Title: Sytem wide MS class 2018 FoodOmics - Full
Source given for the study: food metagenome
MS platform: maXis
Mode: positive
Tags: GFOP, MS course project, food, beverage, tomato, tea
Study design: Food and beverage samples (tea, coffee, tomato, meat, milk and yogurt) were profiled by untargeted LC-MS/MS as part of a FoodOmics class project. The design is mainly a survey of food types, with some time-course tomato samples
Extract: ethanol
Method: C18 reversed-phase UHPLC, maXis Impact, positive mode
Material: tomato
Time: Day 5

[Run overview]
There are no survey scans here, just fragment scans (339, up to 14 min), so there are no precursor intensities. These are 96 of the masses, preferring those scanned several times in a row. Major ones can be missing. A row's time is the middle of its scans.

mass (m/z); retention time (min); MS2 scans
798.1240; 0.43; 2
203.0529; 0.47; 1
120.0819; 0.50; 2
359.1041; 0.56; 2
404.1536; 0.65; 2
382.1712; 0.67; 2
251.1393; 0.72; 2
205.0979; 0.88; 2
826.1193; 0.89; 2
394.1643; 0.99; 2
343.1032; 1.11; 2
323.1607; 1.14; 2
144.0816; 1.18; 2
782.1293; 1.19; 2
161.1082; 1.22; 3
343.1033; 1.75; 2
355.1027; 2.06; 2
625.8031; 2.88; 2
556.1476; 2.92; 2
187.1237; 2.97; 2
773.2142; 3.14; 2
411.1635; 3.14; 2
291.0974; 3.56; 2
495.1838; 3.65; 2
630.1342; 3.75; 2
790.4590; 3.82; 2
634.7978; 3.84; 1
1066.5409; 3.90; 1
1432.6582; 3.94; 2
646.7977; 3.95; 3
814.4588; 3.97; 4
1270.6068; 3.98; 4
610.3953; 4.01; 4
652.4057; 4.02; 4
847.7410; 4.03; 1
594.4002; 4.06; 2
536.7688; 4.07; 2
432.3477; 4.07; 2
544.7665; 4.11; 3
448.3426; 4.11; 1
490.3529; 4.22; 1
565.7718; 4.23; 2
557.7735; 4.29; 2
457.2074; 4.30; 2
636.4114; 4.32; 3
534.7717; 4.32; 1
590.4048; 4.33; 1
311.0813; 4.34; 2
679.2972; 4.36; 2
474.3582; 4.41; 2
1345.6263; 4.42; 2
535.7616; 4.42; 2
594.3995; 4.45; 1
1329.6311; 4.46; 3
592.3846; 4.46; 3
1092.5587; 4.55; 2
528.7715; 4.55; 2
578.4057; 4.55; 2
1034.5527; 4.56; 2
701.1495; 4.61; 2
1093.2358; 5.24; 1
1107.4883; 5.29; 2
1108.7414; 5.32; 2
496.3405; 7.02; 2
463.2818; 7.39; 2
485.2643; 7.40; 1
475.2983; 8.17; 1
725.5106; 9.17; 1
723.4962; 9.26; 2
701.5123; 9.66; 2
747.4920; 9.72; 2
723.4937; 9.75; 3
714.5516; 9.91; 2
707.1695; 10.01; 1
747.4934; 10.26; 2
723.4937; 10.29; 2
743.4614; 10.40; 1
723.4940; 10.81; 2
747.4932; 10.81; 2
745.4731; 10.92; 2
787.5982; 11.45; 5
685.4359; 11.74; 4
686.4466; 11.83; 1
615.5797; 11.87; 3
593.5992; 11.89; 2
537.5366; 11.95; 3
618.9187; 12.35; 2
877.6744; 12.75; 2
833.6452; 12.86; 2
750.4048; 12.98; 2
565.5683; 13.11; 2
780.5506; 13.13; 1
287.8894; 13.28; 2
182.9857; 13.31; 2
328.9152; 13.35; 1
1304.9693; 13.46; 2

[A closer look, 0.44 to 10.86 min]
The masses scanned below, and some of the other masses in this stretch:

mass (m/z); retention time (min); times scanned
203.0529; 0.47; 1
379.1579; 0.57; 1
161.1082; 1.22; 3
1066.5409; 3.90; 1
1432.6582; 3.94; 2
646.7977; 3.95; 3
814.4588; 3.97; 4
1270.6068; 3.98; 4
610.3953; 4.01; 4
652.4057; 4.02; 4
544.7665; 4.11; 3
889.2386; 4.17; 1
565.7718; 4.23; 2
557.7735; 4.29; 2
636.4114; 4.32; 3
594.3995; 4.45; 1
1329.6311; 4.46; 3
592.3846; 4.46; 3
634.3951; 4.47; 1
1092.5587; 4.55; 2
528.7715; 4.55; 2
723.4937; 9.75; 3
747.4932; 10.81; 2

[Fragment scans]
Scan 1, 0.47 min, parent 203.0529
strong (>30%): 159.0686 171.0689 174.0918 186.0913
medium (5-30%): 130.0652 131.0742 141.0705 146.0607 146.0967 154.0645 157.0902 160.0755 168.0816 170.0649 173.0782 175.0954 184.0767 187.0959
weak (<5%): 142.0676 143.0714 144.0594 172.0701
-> Likely calcium adduct ion: CaC6H15N2OS+. Estimated probability 0.52.

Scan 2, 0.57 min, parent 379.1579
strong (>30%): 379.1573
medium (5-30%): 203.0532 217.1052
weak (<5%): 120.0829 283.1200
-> Ion formula probably C14H28NaO10+. Estimated probability 0.88.
Fragment ions:
m/z 203.0532 C6H12NaO6+
m/z 217.1052 C8H18NaO5+
m/z 283.1200 C14H19O6+
m/z 379.1573 C14H28NaO10+ (precursor)
Chance of each structure for C14H28O10 [M+Na]+:
CCC(O)C(O)C(OC1OC(CO)C(O)C(O)C1O)C(CO)OC (0.24)
CC(C)C(O)C(O)C(OC1OC(CO)C(O)C(O)C1O)C(O)CO (0.06)
CCCC(O)C(O)C(OC1OC(CO)C(O)C(O)C1O)C(O)CO (0.05)
COC(C(O)CO)C(C)C(O)COC1OC(CO)C(O)C(O)C1O (0.03)
other (0.62)

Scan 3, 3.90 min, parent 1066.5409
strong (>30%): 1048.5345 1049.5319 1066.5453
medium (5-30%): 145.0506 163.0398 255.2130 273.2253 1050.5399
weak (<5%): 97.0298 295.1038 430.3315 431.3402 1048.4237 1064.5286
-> Neutral losses: H2O to 1048.5345. Low-mass fragments fit 97.0298 C5H5O2+.

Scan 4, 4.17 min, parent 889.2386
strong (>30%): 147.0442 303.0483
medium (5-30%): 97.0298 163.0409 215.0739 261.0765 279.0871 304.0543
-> Composition C41H45O22+; not identified further.

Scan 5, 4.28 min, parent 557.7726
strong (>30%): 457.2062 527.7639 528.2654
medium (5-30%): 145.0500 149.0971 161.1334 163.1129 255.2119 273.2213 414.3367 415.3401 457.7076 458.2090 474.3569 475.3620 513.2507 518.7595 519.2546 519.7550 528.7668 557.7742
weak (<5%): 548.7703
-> Neutral losses: CH2O to 527.7639. Low-mass fragments fit 161.1334 C12H17+.

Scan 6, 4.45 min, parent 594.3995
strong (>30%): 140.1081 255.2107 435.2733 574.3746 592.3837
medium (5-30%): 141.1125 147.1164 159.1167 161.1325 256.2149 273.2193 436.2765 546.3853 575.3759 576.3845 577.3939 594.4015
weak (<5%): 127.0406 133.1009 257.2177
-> Composition C33H56NO8+; not identified further. A better scan would help confirm this.

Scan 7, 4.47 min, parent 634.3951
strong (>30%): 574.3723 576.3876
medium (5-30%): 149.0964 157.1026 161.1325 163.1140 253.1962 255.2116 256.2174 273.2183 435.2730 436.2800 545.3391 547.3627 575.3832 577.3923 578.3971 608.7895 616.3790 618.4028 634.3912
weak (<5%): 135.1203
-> Composition C35H56NO9+; not identified further. A better scan would help confirm this.

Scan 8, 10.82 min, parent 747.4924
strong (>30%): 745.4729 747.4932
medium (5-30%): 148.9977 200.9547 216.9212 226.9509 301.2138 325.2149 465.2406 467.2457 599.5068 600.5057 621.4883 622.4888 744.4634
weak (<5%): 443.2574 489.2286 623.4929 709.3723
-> Composition C41H73NaO8P+; not identified further.

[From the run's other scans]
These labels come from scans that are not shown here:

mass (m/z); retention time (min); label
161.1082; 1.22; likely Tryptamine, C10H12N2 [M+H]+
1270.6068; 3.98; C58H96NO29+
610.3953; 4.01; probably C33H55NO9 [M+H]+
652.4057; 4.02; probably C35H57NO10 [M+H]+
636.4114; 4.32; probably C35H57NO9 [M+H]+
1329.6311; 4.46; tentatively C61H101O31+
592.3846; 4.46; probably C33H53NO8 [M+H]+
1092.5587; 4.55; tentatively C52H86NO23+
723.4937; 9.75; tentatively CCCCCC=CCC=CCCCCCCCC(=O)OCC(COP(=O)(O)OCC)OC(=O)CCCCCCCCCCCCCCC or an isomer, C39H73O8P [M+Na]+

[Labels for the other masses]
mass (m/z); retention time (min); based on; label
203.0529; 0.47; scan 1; probably a calcium adduct ion
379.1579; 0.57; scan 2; tentatively C14H28NaO10+
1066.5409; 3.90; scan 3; no label
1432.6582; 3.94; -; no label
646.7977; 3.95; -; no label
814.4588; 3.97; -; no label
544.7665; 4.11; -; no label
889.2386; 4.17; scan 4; probably C41H45O22+
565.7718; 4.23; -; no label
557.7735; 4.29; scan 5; no label
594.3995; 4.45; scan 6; probably C33H56NO8+
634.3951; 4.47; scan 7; probably C35H56NO9+
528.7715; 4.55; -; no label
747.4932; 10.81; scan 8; probably C41H73NaO8P+